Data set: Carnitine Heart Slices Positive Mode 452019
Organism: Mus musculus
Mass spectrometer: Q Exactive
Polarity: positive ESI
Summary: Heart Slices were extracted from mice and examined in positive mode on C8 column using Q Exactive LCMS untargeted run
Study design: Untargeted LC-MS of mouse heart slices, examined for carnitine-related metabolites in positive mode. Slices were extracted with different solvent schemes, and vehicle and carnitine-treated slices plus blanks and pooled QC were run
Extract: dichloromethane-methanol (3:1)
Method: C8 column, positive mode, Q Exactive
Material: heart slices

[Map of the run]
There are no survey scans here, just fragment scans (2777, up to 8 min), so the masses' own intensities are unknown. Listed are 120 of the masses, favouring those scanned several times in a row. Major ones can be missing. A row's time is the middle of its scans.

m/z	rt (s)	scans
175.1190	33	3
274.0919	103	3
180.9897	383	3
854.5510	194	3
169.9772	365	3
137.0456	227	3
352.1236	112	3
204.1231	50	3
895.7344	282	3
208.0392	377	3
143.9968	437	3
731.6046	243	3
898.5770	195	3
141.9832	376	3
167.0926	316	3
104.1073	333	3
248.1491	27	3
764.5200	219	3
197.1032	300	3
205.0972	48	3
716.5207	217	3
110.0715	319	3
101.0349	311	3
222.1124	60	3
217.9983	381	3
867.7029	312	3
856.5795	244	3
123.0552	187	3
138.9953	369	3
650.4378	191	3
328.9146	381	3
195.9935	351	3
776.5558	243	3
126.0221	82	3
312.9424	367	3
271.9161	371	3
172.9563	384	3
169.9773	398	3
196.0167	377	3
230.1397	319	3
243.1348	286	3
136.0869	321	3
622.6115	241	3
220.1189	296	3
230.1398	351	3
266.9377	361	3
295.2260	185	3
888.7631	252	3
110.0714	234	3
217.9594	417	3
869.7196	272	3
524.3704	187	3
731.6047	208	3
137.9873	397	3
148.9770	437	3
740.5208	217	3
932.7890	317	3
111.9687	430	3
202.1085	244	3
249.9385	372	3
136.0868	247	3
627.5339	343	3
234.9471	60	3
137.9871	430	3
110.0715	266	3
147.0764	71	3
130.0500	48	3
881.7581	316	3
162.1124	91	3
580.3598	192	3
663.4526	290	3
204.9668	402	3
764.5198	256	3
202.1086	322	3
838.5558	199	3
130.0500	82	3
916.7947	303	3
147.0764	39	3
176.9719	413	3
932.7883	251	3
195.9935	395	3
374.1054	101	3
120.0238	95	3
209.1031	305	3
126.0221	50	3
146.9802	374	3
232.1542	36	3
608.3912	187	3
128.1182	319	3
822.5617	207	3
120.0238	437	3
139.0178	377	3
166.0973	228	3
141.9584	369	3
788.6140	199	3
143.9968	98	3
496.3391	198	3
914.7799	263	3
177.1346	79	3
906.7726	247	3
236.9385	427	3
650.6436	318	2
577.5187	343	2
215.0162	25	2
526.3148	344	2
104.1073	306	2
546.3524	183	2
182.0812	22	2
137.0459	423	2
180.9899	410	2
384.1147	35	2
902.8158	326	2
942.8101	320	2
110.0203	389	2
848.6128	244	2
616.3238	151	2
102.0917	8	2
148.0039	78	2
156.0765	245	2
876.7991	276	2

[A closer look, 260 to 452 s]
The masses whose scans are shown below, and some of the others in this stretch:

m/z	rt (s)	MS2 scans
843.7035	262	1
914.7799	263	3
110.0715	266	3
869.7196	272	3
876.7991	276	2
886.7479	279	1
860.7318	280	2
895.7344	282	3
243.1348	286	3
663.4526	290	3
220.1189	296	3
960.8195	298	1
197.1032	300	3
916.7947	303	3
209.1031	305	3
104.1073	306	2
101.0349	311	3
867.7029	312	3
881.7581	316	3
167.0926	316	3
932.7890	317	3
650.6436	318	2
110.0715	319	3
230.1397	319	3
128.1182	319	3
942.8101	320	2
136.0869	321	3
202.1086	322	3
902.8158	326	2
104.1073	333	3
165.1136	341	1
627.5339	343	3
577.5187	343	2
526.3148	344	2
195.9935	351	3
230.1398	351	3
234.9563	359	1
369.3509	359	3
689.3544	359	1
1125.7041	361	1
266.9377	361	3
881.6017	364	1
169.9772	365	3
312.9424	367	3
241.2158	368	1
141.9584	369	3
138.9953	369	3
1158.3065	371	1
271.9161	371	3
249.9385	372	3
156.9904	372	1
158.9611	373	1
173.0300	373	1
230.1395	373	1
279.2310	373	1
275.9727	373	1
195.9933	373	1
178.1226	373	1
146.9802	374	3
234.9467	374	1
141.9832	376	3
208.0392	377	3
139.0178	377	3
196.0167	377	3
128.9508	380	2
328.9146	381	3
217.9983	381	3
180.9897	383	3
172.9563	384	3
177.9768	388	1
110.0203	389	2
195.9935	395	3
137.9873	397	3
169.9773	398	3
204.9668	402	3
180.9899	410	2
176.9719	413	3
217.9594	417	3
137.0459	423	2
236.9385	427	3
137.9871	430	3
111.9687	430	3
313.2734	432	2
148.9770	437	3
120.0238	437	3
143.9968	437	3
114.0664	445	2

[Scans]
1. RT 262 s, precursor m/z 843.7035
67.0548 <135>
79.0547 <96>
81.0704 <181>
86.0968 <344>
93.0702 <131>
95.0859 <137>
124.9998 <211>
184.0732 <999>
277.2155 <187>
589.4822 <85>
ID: Low-mass fragments fit 95.0859 C7H11+, 93.0702 C7H9+, 86.0968 C5H12N+, 81.0704 C6H9+, 79.0547 C6H7+, 67.0548 C5H7+. No formula scored well. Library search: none.

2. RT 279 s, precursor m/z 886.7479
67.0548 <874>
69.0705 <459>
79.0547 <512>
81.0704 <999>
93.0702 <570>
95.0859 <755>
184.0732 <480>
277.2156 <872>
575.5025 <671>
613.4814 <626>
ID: Low-mass fragments fit 95.0859 C7H11+, 93.0702 C7H9+, 81.0704 C6H9+, 79.0547 C6H7+, 69.0705 C5H9+, 67.0548 C5H7+. No formula scored well. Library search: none.

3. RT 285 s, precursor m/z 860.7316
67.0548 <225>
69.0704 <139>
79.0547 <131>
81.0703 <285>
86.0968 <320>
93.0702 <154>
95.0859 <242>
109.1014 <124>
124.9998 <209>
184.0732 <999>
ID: Low-mass fragments fit 109.1014 C8H13+, 95.0859 C7H11+, 93.0702 C7H9+, 86.0968 C5H12N+, 81.0703 C6H9+, 79.0547 C6H7+, 69.0704 C5H9+, 67.0548 C5H7+. No formula scored well. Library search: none.

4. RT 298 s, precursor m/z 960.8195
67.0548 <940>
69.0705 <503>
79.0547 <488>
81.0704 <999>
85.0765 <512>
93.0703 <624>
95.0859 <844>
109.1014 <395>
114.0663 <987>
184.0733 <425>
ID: Low-mass fragments fit 114.0663 C4H8N3O+, 109.1014 C8H13+, 95.0859 C7H11+, 93.0703 C7H9+, 85.0765 C4H9N2+, 81.0704 C6H9+, 79.0547 C6H7+, 69.0705 C5H9+, 67.0548 C5H7+. No formula scored well. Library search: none.

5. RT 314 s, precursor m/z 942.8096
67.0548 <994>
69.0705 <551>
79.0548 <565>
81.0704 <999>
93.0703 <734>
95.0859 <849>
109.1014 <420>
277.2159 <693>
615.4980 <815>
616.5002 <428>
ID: Low-mass fragments fit 109.1014 C8H13+, 95.0859 C7H11+, 93.0703 C7H9+, 81.0704 C6H9+, 79.0548 C6H7+, 69.0705 C5H9+, 67.0548 C5H7+. No formula scored well. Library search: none.

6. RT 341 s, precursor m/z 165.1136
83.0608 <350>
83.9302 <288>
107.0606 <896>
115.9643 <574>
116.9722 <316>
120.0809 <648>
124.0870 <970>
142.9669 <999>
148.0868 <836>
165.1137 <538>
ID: Composition C8H13N4+; not identified further.
Fragment ions:
- 165.1137: C8H13N4+ (precursor)
- 148.0868: C8H10N3+ (loss of NH3)
- 124.0870: C6H10N3+ (loss of C2H3N)
- 107.0606: C6H7N2+ (loss of C2H6N2)
- 83.0608: C4H7N2+ (loss of C4H6N2)

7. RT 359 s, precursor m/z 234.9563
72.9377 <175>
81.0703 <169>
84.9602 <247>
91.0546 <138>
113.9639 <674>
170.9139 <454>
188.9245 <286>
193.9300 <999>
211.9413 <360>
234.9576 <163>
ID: Reads as inorganic or metal-containing ion.

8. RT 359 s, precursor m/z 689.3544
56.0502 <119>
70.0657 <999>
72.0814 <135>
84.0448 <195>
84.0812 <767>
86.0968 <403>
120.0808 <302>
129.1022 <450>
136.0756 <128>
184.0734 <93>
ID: Low-mass fragments fit 120.0808 C8H10N+, 86.0968 C5H12N+, 84.0812 C5H10N+, 84.0448 C4H6NO+, 72.0814 C4H10N+, 70.0657 C4H8N+, 56.0502 C3H6N+. No formula scored well. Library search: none.

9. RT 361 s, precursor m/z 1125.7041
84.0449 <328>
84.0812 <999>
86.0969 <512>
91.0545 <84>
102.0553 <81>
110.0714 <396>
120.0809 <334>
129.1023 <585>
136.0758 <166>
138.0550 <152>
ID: Low-mass fragments fit 138.0550 C7H8NO2+, 136.0758 C8H10NO+, 129.1023 C6H13N2O+, 120.0809 C8H10N+, 110.0714 C5H8N3+, 102.0553 C4H8NO2+, 91.0545 C7H7+, 86.0969 C5H12N+, 84.0812 C5H10N+, 84.0449 C4H6NO+. No formula scored well. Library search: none.

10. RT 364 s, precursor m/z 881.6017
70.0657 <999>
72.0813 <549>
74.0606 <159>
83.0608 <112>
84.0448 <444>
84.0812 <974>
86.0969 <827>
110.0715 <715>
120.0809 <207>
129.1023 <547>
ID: Low-mass fragments fit 129.1023 C6H13N2O+, 120.0809 C8H10N+, 110.0715 C5H8N3+, 86.0969 C5H12N+, 84.0812 C5H10N+, 84.0448 C4H6NO+, 83.0608 C4H7N2+, 74.0606 C3H8NO+, 72.0813 C4H10N+, 70.0657 C4H8N+. No formula scored well. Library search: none.

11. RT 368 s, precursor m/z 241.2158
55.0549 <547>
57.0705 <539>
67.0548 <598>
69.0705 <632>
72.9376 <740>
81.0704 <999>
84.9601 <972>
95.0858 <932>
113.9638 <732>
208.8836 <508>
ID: C15H29O2+; most likely C15H28O2 as [M+H]+. No structure assigned.
Fragment ions:
- 95.0858: C7H11+ (loss of C8H18O2)
- 81.0704: C6H9+ (loss of C9H20O2)
- 69.0705: C5H9+ (loss of C10H20O2)
- 67.0548: C5H7+ (loss of C10H22O2)
- 57.0705: C4H9+ (loss of C11H20O2)
- 55.0549: C4H7+ (loss of C11H22O2)

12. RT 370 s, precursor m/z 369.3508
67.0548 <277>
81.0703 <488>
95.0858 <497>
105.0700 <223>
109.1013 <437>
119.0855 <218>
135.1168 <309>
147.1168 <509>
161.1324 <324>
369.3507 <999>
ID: Composition C27H45+; not identified further.
Fragment ions:
- 369.3507: C27H45+ (precursor)
- 161.1324: C12H17+
- 147.1168: C11H15+
- 135.1168: C10H15+
- 119.0855: C9H11+
- 109.1013: C8H13+
- 105.0700: C8H9+
- 95.0858: C7H11+
- 81.0703: C6H9+
- 67.0548: C5H7+

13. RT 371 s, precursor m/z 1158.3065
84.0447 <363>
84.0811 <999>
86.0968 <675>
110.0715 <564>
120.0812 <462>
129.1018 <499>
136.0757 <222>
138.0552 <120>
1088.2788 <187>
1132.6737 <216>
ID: Low-mass fragments fit 138.0552 C7H8NO2+, 120.0812 C8H10N+, 110.0715 C5H8N3+, 86.0968 C5H12N+, 84.0811 C5H10N+, 84.0447 C4H6NO+. No formula scored well. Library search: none.

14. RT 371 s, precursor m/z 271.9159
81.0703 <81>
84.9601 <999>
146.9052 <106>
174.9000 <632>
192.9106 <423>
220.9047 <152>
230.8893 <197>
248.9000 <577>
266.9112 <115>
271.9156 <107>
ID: Reads as inorganic or metal-containing ion.

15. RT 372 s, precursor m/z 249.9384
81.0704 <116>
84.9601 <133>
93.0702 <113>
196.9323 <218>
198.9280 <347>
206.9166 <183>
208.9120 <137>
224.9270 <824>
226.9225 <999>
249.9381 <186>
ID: Reads as inorganic or metal-containing ion.

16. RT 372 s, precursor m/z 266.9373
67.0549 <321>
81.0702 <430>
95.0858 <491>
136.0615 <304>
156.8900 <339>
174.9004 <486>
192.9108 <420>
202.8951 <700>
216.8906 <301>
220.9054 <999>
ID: Reads as inorganic or metal-containing ion. A better scan would help confirm this.

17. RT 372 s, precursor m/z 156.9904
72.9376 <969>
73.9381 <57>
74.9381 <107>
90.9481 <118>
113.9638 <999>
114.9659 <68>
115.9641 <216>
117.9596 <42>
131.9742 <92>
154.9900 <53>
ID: Reads as inorganic or metal-containing ion.

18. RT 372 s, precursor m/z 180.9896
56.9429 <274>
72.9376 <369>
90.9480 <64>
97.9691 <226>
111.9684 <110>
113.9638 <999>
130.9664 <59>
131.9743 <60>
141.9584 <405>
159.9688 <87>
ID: Reads as inorganic or metal-containing ion.

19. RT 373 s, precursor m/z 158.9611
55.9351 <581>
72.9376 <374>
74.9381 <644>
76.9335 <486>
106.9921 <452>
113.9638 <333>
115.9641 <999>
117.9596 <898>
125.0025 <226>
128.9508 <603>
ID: Reads as inorganic or metal-containing ion.

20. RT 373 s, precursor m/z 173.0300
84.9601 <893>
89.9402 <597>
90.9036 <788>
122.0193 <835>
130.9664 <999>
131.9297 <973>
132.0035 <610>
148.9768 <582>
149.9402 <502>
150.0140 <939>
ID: Reads as inorganic or metal-containing ion.

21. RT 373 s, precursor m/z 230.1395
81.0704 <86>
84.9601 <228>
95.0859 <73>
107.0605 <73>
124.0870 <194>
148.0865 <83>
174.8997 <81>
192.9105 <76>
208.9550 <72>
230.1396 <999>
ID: Ion formula probably C12H16N5+.
Fragment ions:
- 230.1396: C12H16N5+ (precursor)
- 148.0865: C8H10N3+ (loss of C4H6N2)
- 124.0870: C6H10N3+ (loss of C6H6N2)
- 107.0605: C6H7N2+ (loss of C6H9N3)
- 95.0859: C7H11+ (loss of C5H5N5)
- 81.0704: C6H9+ (loss of C6H7N5)

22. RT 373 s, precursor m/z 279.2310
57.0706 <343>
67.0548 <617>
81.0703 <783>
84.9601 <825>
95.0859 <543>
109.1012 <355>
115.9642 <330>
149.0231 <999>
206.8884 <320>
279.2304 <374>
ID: Composition C18H31O2+; not identified further.
Fragment ions:
- 279.2304: C18H31O2+ (precursor)
- 109.1012: C8H13+ (loss of C10H18O2)
- 95.0859: C7H11+ (loss of C11H20O2)
- 81.0703: C6H9+ (loss of C12H22O2)
- 67.0548: C5H7+
- 57.0706: C4H9+

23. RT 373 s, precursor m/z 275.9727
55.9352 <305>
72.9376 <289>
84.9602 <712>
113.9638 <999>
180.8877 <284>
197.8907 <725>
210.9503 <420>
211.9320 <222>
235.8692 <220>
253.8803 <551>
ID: Reads as inorganic or metal-containing ion.

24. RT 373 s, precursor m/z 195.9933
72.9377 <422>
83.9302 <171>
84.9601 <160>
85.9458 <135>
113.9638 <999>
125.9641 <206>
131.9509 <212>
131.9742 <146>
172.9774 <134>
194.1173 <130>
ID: Reads as inorganic or metal-containing ion.

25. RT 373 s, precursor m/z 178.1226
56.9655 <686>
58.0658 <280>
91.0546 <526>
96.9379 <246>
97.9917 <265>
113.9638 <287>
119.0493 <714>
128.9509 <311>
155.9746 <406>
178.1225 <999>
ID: C11H16NO+; most likely C11H15NO as [M+H]+. No structure assigned. Some main peaks are unassigned, so the spectrum may be mixed.

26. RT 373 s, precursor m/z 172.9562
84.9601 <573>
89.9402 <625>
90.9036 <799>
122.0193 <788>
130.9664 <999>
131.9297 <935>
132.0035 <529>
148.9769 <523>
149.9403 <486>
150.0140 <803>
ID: Reads as inorganic or metal-containing ion.

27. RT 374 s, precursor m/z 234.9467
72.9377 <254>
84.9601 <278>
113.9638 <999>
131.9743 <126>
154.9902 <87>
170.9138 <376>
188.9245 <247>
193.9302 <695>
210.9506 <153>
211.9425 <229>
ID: Reads as inorganic or metal-containing ion.

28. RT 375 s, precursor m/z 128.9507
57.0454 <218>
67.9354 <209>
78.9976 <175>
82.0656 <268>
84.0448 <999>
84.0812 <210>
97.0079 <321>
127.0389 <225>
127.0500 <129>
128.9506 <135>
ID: No formula scored well. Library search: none.

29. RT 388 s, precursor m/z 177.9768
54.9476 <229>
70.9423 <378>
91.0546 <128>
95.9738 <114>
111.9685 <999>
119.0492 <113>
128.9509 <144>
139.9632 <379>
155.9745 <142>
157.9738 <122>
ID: Reads as inorganic or metal-containing ion.

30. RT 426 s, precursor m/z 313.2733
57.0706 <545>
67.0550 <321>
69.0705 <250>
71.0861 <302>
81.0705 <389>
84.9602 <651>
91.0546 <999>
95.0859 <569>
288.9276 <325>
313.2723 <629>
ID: Low-mass fragments fit 95.0859 C7H11+, 91.0546 C7H7+, 81.0705 C6H9+, 71.0861 C5H11+, 69.0705 C5H9+, 67.0550 C5H7+, 57.0706 C4H9+. No formula scored well. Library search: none.

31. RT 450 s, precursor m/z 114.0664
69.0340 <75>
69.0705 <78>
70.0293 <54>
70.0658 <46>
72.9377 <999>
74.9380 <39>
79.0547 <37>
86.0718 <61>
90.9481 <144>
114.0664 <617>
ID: Ion formula probably C4H8N3O+.

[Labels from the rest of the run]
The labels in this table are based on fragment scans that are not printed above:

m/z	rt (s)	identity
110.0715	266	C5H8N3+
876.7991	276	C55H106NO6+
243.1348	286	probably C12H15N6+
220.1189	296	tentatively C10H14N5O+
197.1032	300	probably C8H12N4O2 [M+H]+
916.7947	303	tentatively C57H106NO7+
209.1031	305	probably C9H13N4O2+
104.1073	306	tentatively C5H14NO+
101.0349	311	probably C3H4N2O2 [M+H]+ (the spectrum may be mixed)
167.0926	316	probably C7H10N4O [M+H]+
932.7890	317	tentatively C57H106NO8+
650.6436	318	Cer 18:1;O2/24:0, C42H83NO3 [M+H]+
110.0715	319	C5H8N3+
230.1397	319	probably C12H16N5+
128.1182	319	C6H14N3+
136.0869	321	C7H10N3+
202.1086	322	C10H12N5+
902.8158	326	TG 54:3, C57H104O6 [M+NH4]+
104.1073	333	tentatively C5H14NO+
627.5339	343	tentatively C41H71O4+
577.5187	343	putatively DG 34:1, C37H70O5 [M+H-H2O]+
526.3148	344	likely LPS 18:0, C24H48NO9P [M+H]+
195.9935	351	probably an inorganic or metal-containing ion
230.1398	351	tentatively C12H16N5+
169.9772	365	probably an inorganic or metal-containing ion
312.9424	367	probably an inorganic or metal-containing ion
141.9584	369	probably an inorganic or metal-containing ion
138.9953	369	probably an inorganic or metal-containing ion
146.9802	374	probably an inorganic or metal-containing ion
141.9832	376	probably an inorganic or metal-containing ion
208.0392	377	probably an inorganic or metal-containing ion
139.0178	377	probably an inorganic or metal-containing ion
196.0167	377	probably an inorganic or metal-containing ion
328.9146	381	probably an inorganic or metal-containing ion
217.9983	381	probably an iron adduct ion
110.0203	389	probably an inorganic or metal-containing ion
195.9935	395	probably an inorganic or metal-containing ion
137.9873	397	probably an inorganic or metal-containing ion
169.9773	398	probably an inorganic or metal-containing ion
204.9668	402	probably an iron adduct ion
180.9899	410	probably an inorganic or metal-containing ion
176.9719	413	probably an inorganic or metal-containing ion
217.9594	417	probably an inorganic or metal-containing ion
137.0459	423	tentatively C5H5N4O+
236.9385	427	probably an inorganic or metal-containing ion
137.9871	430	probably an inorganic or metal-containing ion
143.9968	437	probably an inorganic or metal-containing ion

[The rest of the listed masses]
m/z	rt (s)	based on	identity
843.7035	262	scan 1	not assigned
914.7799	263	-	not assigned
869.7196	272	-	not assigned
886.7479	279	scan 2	not assigned
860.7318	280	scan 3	not assigned
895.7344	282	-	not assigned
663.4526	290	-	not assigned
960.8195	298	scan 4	not assigned
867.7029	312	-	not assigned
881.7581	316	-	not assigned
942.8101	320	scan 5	not assigned
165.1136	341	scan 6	C8H13N4+
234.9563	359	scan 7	probably an inorganic or metal-containing ion
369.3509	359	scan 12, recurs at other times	C27H45+ (perhaps background, or a peak's tail)
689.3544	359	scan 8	not assigned
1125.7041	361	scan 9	not assigned
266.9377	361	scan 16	probably an inorganic or metal-containing ion
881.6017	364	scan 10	not assigned
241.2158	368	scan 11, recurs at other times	probably C15H28O2 [M+H]+ (perhaps background, or a peak's tail)
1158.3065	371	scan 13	not assigned
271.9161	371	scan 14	probably an inorganic or metal-containing ion
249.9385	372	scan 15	probably an inorganic or metal-containing ion
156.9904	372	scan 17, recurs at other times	probably an inorganic or metal-containing ion (perhaps background, or a peak's tail)
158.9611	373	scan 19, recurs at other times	probably an inorganic or metal-containing ion (perhaps background, or a peak's tail)
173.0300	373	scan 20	probably an inorganic or metal-containing ion
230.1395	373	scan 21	tentatively C12H16N5+
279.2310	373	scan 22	C18H31O2+
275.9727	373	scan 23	probably an inorganic or metal-containing ion
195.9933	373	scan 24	probably an inorganic or metal-containing ion
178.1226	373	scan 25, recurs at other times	probably C11H15NO [M+H]+ (the spectrum may be mixed) (perhaps background, or a peak's tail)
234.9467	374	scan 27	probably an inorganic or metal-containing ion
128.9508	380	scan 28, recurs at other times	not assigned (perhaps background, or a peak's tail)
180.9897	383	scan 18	probably an inorganic or metal-containing ion
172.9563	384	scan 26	probably an inorganic or metal-containing ion
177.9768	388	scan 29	probably an inorganic or metal-containing ion
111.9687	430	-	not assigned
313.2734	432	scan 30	not assigned
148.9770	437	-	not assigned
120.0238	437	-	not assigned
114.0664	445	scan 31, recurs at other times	tentatively C4H8N3O+ (perhaps background, or a peak's tail)